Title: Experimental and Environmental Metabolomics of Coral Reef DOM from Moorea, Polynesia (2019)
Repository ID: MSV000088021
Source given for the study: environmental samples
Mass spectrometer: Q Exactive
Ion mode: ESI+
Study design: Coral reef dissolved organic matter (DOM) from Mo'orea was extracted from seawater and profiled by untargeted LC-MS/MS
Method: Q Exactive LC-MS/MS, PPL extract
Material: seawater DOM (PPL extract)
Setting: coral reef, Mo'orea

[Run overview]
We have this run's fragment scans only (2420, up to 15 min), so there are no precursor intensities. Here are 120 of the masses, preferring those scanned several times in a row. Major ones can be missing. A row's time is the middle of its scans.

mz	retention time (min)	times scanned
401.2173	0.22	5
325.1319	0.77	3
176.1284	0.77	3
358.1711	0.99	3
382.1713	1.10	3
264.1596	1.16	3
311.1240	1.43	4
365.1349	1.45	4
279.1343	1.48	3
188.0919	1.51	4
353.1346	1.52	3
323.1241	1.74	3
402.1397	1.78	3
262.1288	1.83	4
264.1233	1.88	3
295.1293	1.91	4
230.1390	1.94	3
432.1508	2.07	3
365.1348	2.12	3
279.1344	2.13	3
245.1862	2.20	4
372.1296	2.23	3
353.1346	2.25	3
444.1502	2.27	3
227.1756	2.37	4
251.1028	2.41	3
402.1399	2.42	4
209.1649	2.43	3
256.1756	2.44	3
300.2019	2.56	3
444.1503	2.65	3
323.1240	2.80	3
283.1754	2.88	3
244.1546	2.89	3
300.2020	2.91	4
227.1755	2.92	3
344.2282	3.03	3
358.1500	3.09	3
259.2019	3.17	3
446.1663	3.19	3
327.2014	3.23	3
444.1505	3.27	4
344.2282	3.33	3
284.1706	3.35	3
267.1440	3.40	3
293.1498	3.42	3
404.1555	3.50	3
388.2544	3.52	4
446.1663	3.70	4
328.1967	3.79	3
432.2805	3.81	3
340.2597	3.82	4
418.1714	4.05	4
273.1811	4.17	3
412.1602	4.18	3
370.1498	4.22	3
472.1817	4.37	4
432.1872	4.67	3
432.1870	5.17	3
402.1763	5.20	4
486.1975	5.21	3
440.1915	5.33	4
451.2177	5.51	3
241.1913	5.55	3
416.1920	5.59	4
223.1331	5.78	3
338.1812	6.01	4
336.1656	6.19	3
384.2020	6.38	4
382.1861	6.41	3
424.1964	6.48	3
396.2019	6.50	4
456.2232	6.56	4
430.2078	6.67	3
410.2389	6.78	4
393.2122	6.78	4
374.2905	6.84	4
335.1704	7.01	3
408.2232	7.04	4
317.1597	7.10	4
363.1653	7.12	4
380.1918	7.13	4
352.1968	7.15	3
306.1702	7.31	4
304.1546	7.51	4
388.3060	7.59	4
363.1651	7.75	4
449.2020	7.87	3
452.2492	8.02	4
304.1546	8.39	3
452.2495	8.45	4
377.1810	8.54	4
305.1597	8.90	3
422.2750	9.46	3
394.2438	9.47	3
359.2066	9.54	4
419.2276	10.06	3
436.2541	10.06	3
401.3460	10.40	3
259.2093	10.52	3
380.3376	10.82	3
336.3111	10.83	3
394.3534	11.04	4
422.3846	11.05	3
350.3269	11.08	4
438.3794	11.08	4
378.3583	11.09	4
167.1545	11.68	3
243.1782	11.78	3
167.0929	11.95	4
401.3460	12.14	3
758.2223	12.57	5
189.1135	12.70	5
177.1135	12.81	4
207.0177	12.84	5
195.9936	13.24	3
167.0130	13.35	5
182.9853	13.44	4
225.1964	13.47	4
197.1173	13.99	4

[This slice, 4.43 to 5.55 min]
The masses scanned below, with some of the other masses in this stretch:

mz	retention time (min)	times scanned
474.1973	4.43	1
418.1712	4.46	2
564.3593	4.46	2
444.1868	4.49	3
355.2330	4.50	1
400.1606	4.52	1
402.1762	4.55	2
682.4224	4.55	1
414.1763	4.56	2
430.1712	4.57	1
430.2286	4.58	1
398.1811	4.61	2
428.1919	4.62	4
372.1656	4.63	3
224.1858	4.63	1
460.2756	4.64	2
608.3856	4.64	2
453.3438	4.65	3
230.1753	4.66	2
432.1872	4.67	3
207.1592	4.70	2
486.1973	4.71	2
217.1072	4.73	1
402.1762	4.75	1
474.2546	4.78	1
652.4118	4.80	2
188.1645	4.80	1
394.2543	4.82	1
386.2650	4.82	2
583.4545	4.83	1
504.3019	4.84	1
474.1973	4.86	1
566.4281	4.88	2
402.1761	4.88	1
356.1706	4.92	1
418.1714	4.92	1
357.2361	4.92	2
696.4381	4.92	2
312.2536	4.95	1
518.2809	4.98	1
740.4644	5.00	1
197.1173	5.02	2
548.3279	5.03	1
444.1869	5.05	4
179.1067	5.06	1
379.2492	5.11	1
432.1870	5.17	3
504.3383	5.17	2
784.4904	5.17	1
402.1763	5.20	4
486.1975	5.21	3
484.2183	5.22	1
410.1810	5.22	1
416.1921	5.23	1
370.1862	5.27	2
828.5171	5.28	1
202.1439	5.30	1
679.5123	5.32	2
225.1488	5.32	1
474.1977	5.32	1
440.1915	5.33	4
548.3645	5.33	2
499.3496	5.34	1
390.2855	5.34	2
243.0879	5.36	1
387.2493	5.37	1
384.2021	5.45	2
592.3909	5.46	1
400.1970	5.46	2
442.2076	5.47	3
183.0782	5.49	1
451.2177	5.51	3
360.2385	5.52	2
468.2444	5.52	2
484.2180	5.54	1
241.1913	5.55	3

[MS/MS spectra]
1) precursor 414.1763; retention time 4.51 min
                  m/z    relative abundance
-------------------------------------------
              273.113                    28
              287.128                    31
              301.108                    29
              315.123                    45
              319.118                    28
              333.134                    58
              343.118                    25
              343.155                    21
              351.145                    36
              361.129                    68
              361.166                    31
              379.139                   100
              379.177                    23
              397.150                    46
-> Likely formula C19H24O9 ([M+NH4]+, ion C19H28NO9+).
Annotated peaks:
- 273.113: C16H17O4+
- 287.128: C17H19O4+
- 301.108: C17H17O5+
- 315.123: C18H19O5+
- 319.118: C17H19O6+
- 333.134: C18H21O6+
- 343.118: C19H19O6+
- 351.145: C18H23O7+ (CH5NO2 lost)
- 361.129: C19H21O7+ (2 H2O + NH3 lost)
- 379.139: C19H23O8+ (H2O + NH3 lost)
- 397.150: C19H25O9+ (NH3 lost)

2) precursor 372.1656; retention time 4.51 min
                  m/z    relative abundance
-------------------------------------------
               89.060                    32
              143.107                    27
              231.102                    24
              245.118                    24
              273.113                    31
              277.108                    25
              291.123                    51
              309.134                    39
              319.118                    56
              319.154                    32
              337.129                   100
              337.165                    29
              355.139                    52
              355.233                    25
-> Likely formula C17H22O8 ([M+NH4]+, ion C17H26NO8+).
Annotated peaks:
- 89.060: C4H9O2+
- 143.107: C8H15O2+
- 231.102: C14H15O3+
- 245.118: C15H17O3+
- 273.113: C16H17O4+
- 277.108: C15H17O5+
- 291.123: C16H19O5+
- 309.134: C16H21O6+ (CH5NO2 lost)
- 319.118: C17H19O6+ (2 H2O + NH3 lost)
- 337.129: C17H21O7+ (H2O + NH3 lost)
- 355.139: C17H23O8+ (NH3 lost)

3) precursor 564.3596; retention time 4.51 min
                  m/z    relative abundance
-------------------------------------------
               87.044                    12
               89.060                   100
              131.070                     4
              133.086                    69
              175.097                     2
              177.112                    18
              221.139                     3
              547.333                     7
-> C24H50O13, seen as [M+NH4]+. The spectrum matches dodecaethylene glycol, OCCOCCOCCOCCOCCOCCOCCOCCOCCOCCOCCOCCO (MSI level 2).
Annotated peaks:
- 87.044: C4H7O2+
- 89.060: C4H9O2+ from *CCOCCO
- 131.070: C6H11O3+
- 133.086: C6H13O3+ from *CCOCCOCCO
- 175.097: C8H15O4+
- 177.112: C8H17O4+ from *CCOCCOCCOCCO
- 221.139: C10H21O5+ from *CCOCCOCCOCCOCCO
- 547.333: C24H51O13+ (NH3 lost)

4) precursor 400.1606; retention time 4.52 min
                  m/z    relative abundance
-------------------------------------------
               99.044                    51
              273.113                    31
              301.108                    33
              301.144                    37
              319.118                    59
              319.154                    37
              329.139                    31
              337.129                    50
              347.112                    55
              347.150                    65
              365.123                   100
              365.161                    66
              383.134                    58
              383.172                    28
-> Likely formula C18H22O9 ([M+NH4]+, ion C18H26NO9+).
Annotated peaks:
- 99.044: C5H7O2+
- 273.113: C16H17O4+
- 301.108: C17H17O5+
- 319.118: C17H19O6+
- 337.129: C17H21O7+ (CH5NO2 lost)
- 347.112: C18H19O7+ (2 H2O + NH3 lost)
- 365.123: C18H21O8+ (H2O + NH3 lost)
- 383.134: C18H23O9+ (NH3 lost)

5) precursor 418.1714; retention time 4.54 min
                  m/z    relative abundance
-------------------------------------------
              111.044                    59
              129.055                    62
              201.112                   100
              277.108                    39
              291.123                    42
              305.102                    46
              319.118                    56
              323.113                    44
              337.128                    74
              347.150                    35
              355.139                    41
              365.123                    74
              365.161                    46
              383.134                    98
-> Likely formula C18H24O10 ([M+NH4]+, ion C18H28NO10+).
Annotated peaks:
- 111.044: C6H7O2+
- 129.055: C6H9O3+
- 201.112: C10H17O4+
- 277.108: C15H17O5+
- 291.123: C16H19O5+
- 305.102: C16H17O6+
- 319.118: C17H19O6+
- 323.113: C16H19O7+
- 337.128: C17H21O7+
- 355.139: C17H23O8+ (CH5NO2 lost)
- 365.123: C18H21O8+ (2 H2O + NH3 lost)
- 383.134: C18H23O9+ (H2O + NH3 lost)

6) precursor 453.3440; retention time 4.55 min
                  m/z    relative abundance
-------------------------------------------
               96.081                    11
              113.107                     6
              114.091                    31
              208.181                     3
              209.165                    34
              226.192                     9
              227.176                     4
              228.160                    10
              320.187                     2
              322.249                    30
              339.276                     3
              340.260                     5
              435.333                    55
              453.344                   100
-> The ion is C24H45N4O4+. Likely class: Lactams.
Annotated peaks:
- 96.081: C6H10N+
- 113.107: C6H13N2+
- 114.091: C6H12NO+
- 208.181: C12H22N3+
- 209.165: C12H21N2O+
- 226.192: C12H24N3O+
- 227.176: C12H23N2O2+
- 228.160: C12H22NO3+
- 322.249: C18H32N3O2+
- 339.276: C18H35N4O2+
- 340.260: C18H34N3O3+
- 435.333: C24H43N4O3+ (H2O lost)
- 453.344: C24H45N4O4+ (precursor)

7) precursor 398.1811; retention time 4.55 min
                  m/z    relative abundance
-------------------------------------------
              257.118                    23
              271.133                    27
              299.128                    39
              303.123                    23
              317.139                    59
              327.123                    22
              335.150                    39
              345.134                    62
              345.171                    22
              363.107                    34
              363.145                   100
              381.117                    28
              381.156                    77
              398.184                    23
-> Likely formula C19H24O8 ([M+NH4]+, ion C19H28NO8+).
Annotated peaks:
- 257.118: C16H17O3+
- 271.133: C17H19O3+
- 299.128: C18H19O4+
- 303.123: C17H19O5+
- 317.139: C18H21O5+
- 327.123: C19H19O5+
- 335.150: C18H23O6+ (CH5NO2 lost)
- 345.134: C19H21O6+ (2 H2O + NH3 lost)
- 363.145: C19H23O7+ (H2O + NH3 lost)
- 398.184: C19H28NO8+ (precursor)

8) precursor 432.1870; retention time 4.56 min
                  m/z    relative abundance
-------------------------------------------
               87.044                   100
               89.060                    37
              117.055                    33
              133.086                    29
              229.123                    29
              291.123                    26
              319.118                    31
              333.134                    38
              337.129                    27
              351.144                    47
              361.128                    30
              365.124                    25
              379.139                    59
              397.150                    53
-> Likely formula C19H26O10 ([M+NH4]+, ion C19H30NO10+).
Annotated peaks:
- 87.044: C4H7O2+
- 89.060: C4H9O2+
- 117.055: C5H9O3+
- 133.086: C6H13O3+
- 229.123: C15H17O2+
- 291.123: C16H19O5+
- 319.118: C17H19O6+
- 333.134: C18H21O6+
- 337.129: C17H21O7+
- 351.144: C18H23O7+
- 361.128: C19H21O7+
- 365.124: C18H21O8+
- 379.139: C19H23O8+ (2 H2O + NH3 lost)
- 397.150: C19H25O9+ (H2O + NH3 lost)

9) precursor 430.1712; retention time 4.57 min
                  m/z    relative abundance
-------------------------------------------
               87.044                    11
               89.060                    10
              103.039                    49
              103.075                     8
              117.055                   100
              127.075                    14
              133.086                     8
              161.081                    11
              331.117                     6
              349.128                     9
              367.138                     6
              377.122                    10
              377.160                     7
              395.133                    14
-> Likely formula C19H24O10 ([M+NH4]+, ion C19H28NO10+).
Annotated peaks:
- 87.044: C4H7O2+
- 89.060: C4H9O2+
- 103.039: C4H7O3+
- 103.075: C5H11O2+
- 117.055: C5H9O3+
- 127.075: C7H11O2+
- 133.086: C6H13O3+
- 161.081: C7H13O4+
- 331.117: C18H19O6+
- 349.128: C18H21O7+
- 367.138: C18H23O8+ (CH5NO2 lost)

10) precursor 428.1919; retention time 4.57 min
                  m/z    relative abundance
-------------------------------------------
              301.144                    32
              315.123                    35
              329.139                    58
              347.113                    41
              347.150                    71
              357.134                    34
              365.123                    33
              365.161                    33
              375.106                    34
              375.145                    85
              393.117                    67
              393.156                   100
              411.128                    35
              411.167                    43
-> Likely formula C20H26O9 ([M+NH4]+, ion C20H30NO9+).
Annotated peaks:
- 301.144: C18H21O4+
- 315.123: C18H19O5+
- 329.139: C19H21O5+
- 347.113: C18H19O7+
- 347.150: C19H23O6+
- 357.134: C20H21O6+
- 365.123: C18H21O8+
- 375.145: C20H23O7+ (2 H2O + NH3 lost)
- 393.156: C20H25O8+ (H2O + NH3 lost)
- 411.167: C20H27O9+ (NH3 lost)

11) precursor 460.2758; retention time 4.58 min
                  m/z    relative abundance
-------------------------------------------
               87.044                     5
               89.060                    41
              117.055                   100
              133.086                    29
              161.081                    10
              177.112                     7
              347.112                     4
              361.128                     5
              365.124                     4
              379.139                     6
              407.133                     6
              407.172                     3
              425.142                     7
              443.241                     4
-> Likely formula C19H38O11 ([M+NH4]+, ion C19H42NO11+). Likely class: Carboxylic acids and derivatives.
Chance of each structure for C19H38O11 [M+NH4]+:
- COC(=O)COCCOCCOCCOCCOCCOCCOCCOCCO: 23%
- O=C(O)CCOCCOCCOCCOCCOCCOCCOCCOCCO: 7%
- other: 70%
Annotated peaks:
- 87.044: C4H7O2+
- 89.060: C4H9O2+
- 117.055: C5H9O3+
- 133.086: C6H13O3+
- 161.081: C7H13O4+
- 177.112: C8H17O4+

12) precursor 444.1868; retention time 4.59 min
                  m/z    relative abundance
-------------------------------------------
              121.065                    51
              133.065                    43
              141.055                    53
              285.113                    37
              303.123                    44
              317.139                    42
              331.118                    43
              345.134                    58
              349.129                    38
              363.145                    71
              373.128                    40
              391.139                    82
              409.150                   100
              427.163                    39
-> Likely formula C20H26O10 ([M+NH4]+, ion C20H30NO10+).
Annotated peaks:
- 121.065: C8H9O+
- 133.065: C9H9O+
- 141.055: C7H9O3+
- 285.113: C17H17O4+
- 303.123: C17H19O5+
- 317.139: C18H21O5+
- 331.118: C18H19O6+
- 345.134: C19H21O6+
- 349.129: C18H21O7+
- 363.145: C19H23O7+
- 373.128: C20H21O7+
- 391.139: C20H23O8+ (2 H2O + NH3 lost)
- 409.150: C20H25O9+ (H2O + NH3 lost)

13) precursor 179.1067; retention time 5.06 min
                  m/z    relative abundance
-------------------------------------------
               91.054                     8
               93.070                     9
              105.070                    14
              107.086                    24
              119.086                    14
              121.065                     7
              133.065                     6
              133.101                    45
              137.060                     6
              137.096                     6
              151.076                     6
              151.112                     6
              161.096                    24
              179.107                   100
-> The ion is C11H15O2+.
Annotated peaks:
- 91.054: C7H7+ (C4H8O2 lost)
- 93.070: C7H9+ (C4H6O2 lost)
- 105.070: C8H9+ (C3H6O2 lost)
- 107.086: C8H11+ (C3H4O2 lost)
- 119.086: C9H11+ (C2H4O2 lost)
- 121.065: C8H9O+ (C3H6O lost)
- 133.065: C9H9O+ (C2H6O lost)
- 133.101: C10H13+ (CH2O2 lost)
- 137.060: C8H9O2+ (C3H6 lost)
- 137.096: C9H13O+ (C2H2O lost)
- 151.076: C9H11O2+ (C2H4 lost)
- 151.112: C10H15O+ (CO lost)
- 161.096: C11H13O+ (H2O lost)
- 179.107: C11H15O2+ (precursor)

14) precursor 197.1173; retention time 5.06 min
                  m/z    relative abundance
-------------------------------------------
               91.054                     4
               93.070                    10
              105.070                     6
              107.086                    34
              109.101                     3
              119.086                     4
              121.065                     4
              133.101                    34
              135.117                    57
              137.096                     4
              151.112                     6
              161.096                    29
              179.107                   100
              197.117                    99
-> [M+H]+ of Loliolide (C11H16O3); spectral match. CC1(C)CC(O)CC2(C)OC(=O)C=C12.
Annotated peaks:
- 91.054: C7H7+
- 93.070: C7H9+
- 105.070: C8H9+ (C3H8O3 lost)
- 107.086: C8H11+ (C3H6O3 lost)
- 109.101: C8H13+ (C3H4O3 lost)
- 119.086: C9H11+ (C2H6O3 lost)
- 121.065: C8H9O+ (C3H8O2 lost)
- 133.101: C10H13+ (CH2O2 + H2O lost)
- 135.117: C10H15+ (CH2O3 lost)
- 137.096: C9H13O+ (C2H4O2 lost)
- 151.112: C10H15O+ (CH2O2 lost)
- 161.096: C11H13O+ (2 H2O lost)
- 179.107: C11H15O2+ (H2O lost)
- 197.117: C11H17O3+ (precursor)

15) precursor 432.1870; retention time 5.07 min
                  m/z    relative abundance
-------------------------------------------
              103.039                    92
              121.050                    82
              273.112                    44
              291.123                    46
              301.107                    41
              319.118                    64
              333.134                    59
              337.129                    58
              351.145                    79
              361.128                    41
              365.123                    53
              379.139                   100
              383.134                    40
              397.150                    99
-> The ion is C19H30NO10+.
Annotated peaks:
- 103.039: C4H7O3+
- 121.050: C4H9O4+
- 273.112: C16H17O4+
- 291.123: C16H19O5+
- 301.107: C17H17O5+
- 319.118: C17H19O6+
- 333.134: C18H21O6+
- 337.129: C17H21O7+
- 351.145: C18H23O7+
- 361.128: C19H21O7+
- 365.123: C18H21O8+
- 379.139: C19H23O8+ (2 H2O + NH3 lost)
- 383.134: C18H23O9+
- 397.150: C19H25O9+ (H2O + NH3 lost)

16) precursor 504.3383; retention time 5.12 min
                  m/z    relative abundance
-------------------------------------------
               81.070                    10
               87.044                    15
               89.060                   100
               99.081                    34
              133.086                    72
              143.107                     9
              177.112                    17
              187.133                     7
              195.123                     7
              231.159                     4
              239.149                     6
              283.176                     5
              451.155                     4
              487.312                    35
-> Likely formula C22H46O11 ([M+NH4]+, ion C22H50NO11+).
Annotated peaks:
- 81.070: C6H9+
- 87.044: C4H7O2+
- 89.060: C4H9O2+
- 99.081: C6H11O+
- 133.086: C6H13O3+
- 143.107: C8H15O2+
- 177.112: C8H17O4+
- 187.133: C10H19O3+
- 195.123: C8H19O5+
- 231.159: C12H23O4+
- 239.149: C10H23O6+
- 283.176: C12H27O7+
- 487.312: C22H47O11+ (NH3 lost)

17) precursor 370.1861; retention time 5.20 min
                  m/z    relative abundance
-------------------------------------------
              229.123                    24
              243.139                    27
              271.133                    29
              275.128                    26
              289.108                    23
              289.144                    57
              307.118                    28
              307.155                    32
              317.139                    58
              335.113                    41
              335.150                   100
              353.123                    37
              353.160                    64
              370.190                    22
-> Likely formula C18H24O7 ([M+NH4]+, ion C18H28NO7+).
Annotated peaks:
- 229.123: C15H17O2+
- 243.139: C16H19O2+
- 271.133: C17H19O3+
- 275.128: C16H19O4+
- 289.108: C16H17O5+
- 289.144: C17H21O4+
- 307.118: C16H19O6+
- 307.155: C17H23O5+ (CH5NO2 lost)
- 317.139: C18H21O5+ (2 H2O + NH3 lost)
- 335.150: C18H23O6+ (H2O + NH3 lost)
- 353.160: C18H25O7+ (NH3 lost)
- 370.190: C18H28NO7+ (precursor)

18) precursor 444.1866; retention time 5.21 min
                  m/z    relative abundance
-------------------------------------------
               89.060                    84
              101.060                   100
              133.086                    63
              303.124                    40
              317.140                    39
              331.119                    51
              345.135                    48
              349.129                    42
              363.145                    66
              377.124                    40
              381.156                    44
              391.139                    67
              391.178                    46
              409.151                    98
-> Likely formula C20H26O10 ([M+NH4]+, ion C20H30NO10+).
Annotated peaks:
- 89.060: C4H9O2+
- 101.060: C5H9O2+
- 133.086: C6H13O3+
- 317.140: C18H21O5+
- 331.119: C18H19O6+
- 345.135: C19H21O6+
- 349.129: C18H21O7+
- 363.145: C19H23O7+
- 377.124: C19H21O8+
- 391.139: C20H23O8+ (2 H2O + NH3 lost)
- 409.151: C20H25O9+ (H2O + NH3 lost)

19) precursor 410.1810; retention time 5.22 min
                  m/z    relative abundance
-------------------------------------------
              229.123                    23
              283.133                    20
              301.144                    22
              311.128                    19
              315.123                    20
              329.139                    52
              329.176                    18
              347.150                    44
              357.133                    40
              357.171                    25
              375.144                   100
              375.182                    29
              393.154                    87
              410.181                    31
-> The ion is C20H28NO8+.
Annotated peaks:
- 229.123: C15H17O2+
- 283.133: C18H19O3+
- 301.144: C18H21O4+
- 311.128: C19H19O4+
- 315.123: C18H19O5+
- 329.139: C19H21O5+
- 347.150: C19H23O6+ (CH5NO2 lost)
- 357.133: C20H21O6+ (2 H2O + NH3 lost)
- 375.144: C20H23O7+ (H2O + NH3 lost)
- 393.154: C20H25O8+ (NH3 lost)
- 410.181: C20H28NO8+ (precursor)

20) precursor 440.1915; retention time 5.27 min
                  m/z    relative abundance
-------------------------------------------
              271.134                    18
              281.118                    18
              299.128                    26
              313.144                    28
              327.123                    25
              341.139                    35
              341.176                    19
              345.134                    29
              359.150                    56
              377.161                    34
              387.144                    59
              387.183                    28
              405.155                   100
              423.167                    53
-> Likely formula C21H26O9 ([M+NH4]+, ion C21H30NO9+).
Annotated peaks:
- 271.134: C17H19O3+
- 281.118: C18H17O3+
- 299.128: C18H19O4+
- 313.144: C19H21O4+
- 327.123: C19H19O5+
- 341.139: C20H21O5+
- 345.134: C19H21O6+
- 359.150: C20H23O6+
- 377.161: C20H25O7+ (CH5NO2 lost)
- 387.144: C21H23O7+ (2 H2O + NH3 lost)
- 405.155: C21H25O8+ (H2O + NH3 lost)
- 423.167: C21H27O9+ (NH3 lost)

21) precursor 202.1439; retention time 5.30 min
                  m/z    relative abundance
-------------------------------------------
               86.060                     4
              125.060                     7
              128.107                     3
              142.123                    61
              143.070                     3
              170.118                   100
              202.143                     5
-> The ion is C10H20NO3+. Likely class: Fatty Acyls.
Annotated peaks:
- 125.060: C7H9O2+
- 142.123: C8H16NO+ (C2H4O2 lost)
- 170.118: C9H16NO2+ (CH4O lost)
- 202.143: C10H20NO3+ (precursor)

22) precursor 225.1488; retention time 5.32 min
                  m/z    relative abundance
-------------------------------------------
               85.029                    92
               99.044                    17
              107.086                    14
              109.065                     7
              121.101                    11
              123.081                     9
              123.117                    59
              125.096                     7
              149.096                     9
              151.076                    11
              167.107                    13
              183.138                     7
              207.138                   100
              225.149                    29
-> Likely formula C13H20O3 ([M+H]+, ion C13H21O3+).
Annotated peaks:
- 85.029: C4H5O2+
- 99.044: C5H7O2+
- 107.086: C8H11+
- 109.065: C7H9O+
- 121.101: C9H13+
- 123.081: C8H11O+
- 123.117: C9H15+
- 125.096: C8H13O+
- 149.096: C10H13O+ (C3H8O2 lost)
- 151.076: C9H11O2+ (C4H10O lost)
- 167.107: C10H15O2+ (C3H6O lost)
- 183.138: C11H19O2+ (C2H2O lost)
- 207.138: C13H19O2+ (H2O lost)
- 225.149: C13H21O3+ (precursor)

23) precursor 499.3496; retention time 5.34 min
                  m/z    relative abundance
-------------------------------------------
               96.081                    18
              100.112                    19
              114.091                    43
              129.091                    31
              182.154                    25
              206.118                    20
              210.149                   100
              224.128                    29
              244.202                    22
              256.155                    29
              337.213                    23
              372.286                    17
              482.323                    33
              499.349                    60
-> Likely formula C25H46N4O6 ([M+H]+, ion C25H47N4O6+).
Annotated peaks:
- 96.081: C6H10N+
- 100.112: C6H14N+
- 114.091: C6H12NO+
- 129.091: C7H13O2+
- 182.154: C11H20NO+
- 206.118: C12H16NO2+
- 210.149: C12H20NO2+
- 224.128: C12H18NO3+
- 244.202: C12H26N3O2+
- 256.155: C13H22NO4+
- 337.213: C18H29N2O4+
- 372.286: C19H38N3O4+
- 482.323: C25H44N3O6+ (NH3 lost)
- 499.349: C25H47N4O6+ (precursor)

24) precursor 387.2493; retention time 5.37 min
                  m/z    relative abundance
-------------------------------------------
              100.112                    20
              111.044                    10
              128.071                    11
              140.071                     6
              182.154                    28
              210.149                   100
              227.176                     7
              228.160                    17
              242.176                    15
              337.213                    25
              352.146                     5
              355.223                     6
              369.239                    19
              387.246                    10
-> Likely formula C19H34N2O6 ([M+H]+, ion C19H35N2O6+).
Annotated peaks:
- 100.112: C6H14N+
- 111.044: C6H7O2+
- 128.071: C6H10NO2+
- 140.071: C7H10NO2+
- 182.154: C11H20NO+
- 210.149: C12H20NO2+
- 227.176: C12H23N2O2+
- 228.160: C12H22NO3+
- 242.176: C13H24NO3+
- 337.213: C18H29N2O4+
- 355.223: C18H31N2O5+ (CH4O lost)
- 369.239: C19H33N2O5+ (H2O lost)
- 387.246: C19H35N2O6+ (precursor)

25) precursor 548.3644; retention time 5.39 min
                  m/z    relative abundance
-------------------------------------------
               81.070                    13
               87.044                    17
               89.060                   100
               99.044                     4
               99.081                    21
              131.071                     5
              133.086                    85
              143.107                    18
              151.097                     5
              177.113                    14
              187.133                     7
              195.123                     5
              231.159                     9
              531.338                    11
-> Likely formula C24H50O12 ([M+NH4]+, ion C24H54NO12+).
Annotated peaks:
- 81.070: C6H9+
- 87.044: C4H7O2+
- 89.060: C4H9O2+
- 99.044: C5H7O2+
- 99.081: C6H11O+
- 131.071: C6H11O3+
- 133.086: C6H13O3+
- 143.107: C8H15O2+
- 151.097: C6H15O4+
- 177.113: C8H17O4+
- 187.133: C10H19O3+
- 195.123: C8H19O5+
- 231.159: C12H23O4+
- 531.338: C24H51O12+ (NH3 lost)

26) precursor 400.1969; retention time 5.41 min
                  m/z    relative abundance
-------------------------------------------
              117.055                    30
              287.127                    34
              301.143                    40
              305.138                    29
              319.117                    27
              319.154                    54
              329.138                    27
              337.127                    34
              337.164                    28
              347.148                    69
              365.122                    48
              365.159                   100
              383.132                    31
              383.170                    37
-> Likely formula C19H26O8 ([M+NH4]+, ion C19H30NO8+).
Annotated peaks:
- 117.055: C5H9O3+
- 287.127: C17H19O4+
- 305.138: C17H21O5+
- 319.117: C17H19O6+
- 319.154: C18H23O5+
- 329.138: C19H21O5+
- 337.164: C18H25O6+ (CH5NO2 lost)
- 347.148: C19H23O6+ (2 H2O + NH3 lost)
- 365.159: C19H25O7+ (H2O + NH3 lost)
- 383.170: C19H27O8+ (NH3 lost)

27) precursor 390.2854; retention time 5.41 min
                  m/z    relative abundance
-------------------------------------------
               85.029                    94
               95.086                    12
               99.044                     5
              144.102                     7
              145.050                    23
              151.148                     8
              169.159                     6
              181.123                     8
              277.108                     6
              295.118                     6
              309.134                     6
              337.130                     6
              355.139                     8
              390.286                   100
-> acylcarnitine; CAR 13:0;O2; C20H39NO6; [M+H]+.
Annotated peaks:
- 85.029: C4H5O2+
- 95.086: C7H11+
- 99.044: C5H7O2+
- 144.102: C7H14NO2+
- 145.050: C6H9O4+
- 151.148: C11H19+
- 169.159: C11H21O+
- 181.123: C11H17O2+
- 390.286: C20H40NO6+ (precursor)

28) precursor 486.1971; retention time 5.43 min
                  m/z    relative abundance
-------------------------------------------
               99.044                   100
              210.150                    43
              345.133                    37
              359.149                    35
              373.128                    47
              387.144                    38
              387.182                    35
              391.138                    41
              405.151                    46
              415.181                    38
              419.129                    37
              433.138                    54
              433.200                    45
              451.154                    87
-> The ion is C22H32NO11+.
Annotated peaks:
- 99.044: C5H7O2+
- 210.150: C12H20NO2+
- 345.133: C19H21O6+
- 359.149: C20H23O6+
- 373.128: C20H21O7+
- 387.144: C21H23O7+

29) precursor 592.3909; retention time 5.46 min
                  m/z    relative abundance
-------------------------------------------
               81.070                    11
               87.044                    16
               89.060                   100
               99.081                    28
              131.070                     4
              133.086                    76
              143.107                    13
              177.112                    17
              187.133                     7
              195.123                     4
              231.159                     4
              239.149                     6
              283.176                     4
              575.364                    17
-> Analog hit: dodecaethylene glycol | OCCOCCOCCOCCOCCOCCOCCOCCOCCOCCOCCOCCO | [M+NH4]+ | delta +28.0313 | +C2H4. Formula C26H54O13, [M+NH4]+. Treat the relationship as a lead only.
Annotated peaks:
- 87.044: C4H7O2+
- 89.060: C4H9O2+
- 131.070: C6H11O3+
- 133.086: C6H13O3+
- 177.112: C8H17O4+
- 575.364: C26H55O13+ (NH3 lost)

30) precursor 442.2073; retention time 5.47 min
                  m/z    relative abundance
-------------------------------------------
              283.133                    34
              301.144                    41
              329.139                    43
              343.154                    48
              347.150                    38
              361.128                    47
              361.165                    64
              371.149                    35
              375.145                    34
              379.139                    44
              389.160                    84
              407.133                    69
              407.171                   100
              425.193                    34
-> Likely formula C21H28O9 ([M+NH4]+, ion C21H32NO9+).
Annotated peaks:
- 283.133: C18H19O3+
- 301.144: C18H21O4+
- 329.139: C19H21O5+
- 343.154: C20H23O5+
- 347.150: C19H23O6+
- 361.128: C19H21O7+
- 361.165: C20H25O6+
- 371.149: C21H23O6+
- 375.145: C20H23O7+
- 379.139: C19H23O8+
- 389.160: C21H25O7+ (2 H2O + NH3 lost)
- 407.171: C21H27O8+ (H2O + NH3 lost)

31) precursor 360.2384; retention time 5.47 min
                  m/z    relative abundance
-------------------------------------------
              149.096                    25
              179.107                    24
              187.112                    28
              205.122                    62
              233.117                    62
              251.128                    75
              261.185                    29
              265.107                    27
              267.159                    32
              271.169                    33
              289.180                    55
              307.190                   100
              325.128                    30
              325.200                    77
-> Likely formula C18H30O6 ([M+NH4]+, ion C18H34NO6+).
Annotated peaks:
- 149.096: C10H13O+
- 179.107: C11H15O2+
- 187.112: C13H15O+
- 261.185: C17H25O2+
- 267.159: C15H23O4+
- 271.169: C18H23O2+
- 289.180: C18H25O3+
- 307.190: C18H27O4+ (2 H2O + NH3 lost)
- 325.200: C18H29O5+ (H2O + NH3 lost)

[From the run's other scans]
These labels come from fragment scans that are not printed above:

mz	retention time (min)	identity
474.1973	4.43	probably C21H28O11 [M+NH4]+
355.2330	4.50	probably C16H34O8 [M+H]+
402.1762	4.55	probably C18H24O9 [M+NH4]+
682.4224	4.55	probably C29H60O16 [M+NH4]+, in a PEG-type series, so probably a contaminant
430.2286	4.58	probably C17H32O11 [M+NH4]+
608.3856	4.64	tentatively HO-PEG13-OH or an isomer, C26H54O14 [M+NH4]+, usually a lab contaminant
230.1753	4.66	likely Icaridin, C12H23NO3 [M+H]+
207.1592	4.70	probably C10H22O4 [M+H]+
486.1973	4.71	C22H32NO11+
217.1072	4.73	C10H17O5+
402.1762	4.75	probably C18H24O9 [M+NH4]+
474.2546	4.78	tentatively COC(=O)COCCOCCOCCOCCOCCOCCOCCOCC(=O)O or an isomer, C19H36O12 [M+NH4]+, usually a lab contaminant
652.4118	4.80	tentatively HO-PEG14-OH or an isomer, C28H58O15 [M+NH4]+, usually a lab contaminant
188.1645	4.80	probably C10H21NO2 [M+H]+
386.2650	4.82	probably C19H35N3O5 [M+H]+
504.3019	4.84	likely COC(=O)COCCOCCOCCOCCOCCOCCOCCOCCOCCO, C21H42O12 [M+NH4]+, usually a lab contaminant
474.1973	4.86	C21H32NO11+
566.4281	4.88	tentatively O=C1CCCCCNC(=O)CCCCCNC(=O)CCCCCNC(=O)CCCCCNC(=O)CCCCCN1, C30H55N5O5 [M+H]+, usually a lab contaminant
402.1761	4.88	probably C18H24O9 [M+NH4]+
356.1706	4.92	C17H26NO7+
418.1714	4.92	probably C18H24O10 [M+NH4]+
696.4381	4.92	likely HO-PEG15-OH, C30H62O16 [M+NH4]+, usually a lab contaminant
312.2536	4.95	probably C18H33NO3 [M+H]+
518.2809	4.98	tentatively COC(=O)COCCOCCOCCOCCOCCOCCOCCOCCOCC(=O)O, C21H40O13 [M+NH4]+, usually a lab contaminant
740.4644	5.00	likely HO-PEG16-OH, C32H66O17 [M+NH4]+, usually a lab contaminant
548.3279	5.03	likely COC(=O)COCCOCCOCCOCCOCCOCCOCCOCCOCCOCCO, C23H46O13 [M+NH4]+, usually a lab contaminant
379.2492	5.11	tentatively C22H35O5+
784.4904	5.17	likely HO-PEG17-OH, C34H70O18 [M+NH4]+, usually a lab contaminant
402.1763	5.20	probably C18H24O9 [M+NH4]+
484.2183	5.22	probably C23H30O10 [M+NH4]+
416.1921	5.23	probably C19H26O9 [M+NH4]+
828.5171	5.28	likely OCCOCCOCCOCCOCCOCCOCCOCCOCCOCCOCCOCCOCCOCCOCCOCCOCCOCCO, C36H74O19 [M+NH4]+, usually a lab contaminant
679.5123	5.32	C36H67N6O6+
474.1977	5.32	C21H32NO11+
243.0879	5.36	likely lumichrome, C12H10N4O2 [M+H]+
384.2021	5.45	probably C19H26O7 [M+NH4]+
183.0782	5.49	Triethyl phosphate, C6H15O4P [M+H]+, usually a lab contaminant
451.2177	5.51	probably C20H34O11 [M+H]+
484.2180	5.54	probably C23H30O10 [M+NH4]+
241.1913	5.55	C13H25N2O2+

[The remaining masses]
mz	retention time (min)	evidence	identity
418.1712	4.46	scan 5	probably C18H24O10 [M+NH4]+
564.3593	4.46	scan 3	putatively dodecaethylene glycol, C24H50O13 [M+NH4]+, usually a lab contaminant
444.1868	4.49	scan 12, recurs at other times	probably C20H26O10 [M+NH4]+ (perhaps background, or a peak's tail)
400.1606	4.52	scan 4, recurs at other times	probably C18H22O9 [M+NH4]+ (perhaps background, or a peak's tail)
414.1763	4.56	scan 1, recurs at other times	probably C19H24O9 [M+NH4]+ (perhaps background, or a peak's tail)
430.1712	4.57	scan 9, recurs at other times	probably C19H24O10 [M+NH4]+ (perhaps background, or a peak's tail)
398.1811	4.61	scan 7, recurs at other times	probably C19H24O8 [M+NH4]+ (perhaps background, or a peak's tail)
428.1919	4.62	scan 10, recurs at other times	probably C20H26O9 [M+NH4]+ (perhaps background, or a peak's tail)
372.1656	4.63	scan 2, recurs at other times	probably C17H22O8 [M+NH4]+ (perhaps background, or a peak's tail)
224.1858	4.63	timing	probably [M+NH4]+ of the molecule that gives 207.1592 (C10H22O4)
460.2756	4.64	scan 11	probably C19H38O11 [M+NH4]+, in a PEG-type series, so probably a contaminant
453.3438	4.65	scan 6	C24H45N4O4+
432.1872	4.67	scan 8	probably C19H26O10 [M+NH4]+
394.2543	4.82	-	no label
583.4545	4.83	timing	probably [M+NH4]+ of the molecule that gives 566.4281 (C30H55N5O5), usually a lab contaminant
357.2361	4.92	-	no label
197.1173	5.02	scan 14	putatively Loliolide, C11H16O3 [M+H]+
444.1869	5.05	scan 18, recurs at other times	probably C20H26O10 [M+NH4]+ (perhaps background, or a peak's tail)
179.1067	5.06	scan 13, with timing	probably [M+H-H2O]+ of the molecule that gives 197.1173 (putatively Loliolide)
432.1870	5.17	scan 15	C19H30NO10+
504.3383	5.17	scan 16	probably C22H46O11 [M+NH4]+, in a PEG-type series, so probably a contaminant
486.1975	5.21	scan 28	C22H32NO11+
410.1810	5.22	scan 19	C20H28NO8+
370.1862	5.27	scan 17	probably C18H24O7 [M+NH4]+
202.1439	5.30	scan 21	C10H20NO3+
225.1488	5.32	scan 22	probably C13H20O3 [M+H]+
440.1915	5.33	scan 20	probably C21H26O9 [M+NH4]+
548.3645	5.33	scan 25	probably C24H50O12 [M+NH4]+, in a PEG-type series, so probably a contaminant
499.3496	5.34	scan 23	probably C25H46N4O6 [M+H]+
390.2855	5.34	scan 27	CAR 13:0;O2, C20H39NO6 [M+H]+
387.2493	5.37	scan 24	probably C19H34N2O6 [M+H]+
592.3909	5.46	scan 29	probably C26H54O13 [M+NH4]+, in a PEG-type series, so probably a contaminant
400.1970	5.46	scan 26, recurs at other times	probably C19H26O8 [M+NH4]+ (perhaps background, or a peak's tail)
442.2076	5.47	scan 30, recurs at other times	probably C21H28O9 [M+NH4]+ (perhaps background, or a peak's tail)
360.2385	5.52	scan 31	probably C18H30O6 [M+NH4]+
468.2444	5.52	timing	probably [M+NH4]+ of the molecule that gives 451.2177 (C20H34O11)

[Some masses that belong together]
- At 4.70 min, 2 masses probably come from one molecule, C10H22O4: 207.1592 [M+H]+ and 224.1858 [M+NH4]+.
- At 4.88 min, 2 masses probably come from one molecule, tentatively O=C1CCCCCNC(=O)CCCCCNC(=O)CCCCCNC(=O)CCCCCNC(=O)CCCCCN1 (C30H55N5O5), usually a lab contaminant: 566.4281 [M+H]+ and 583.4545 [M+NH4]+.
- At 5.02 min, 2 masses probably come from one molecule, putatively Loliolide (C11H16O3): 197.1173 [M+H]+ and 179.1067 [M+H-H2O]+.
- At 5.51 min, 2 masses probably come from one molecule, C20H34O11: 451.2177 [M+H]+ and 468.2444 [M+NH4]+.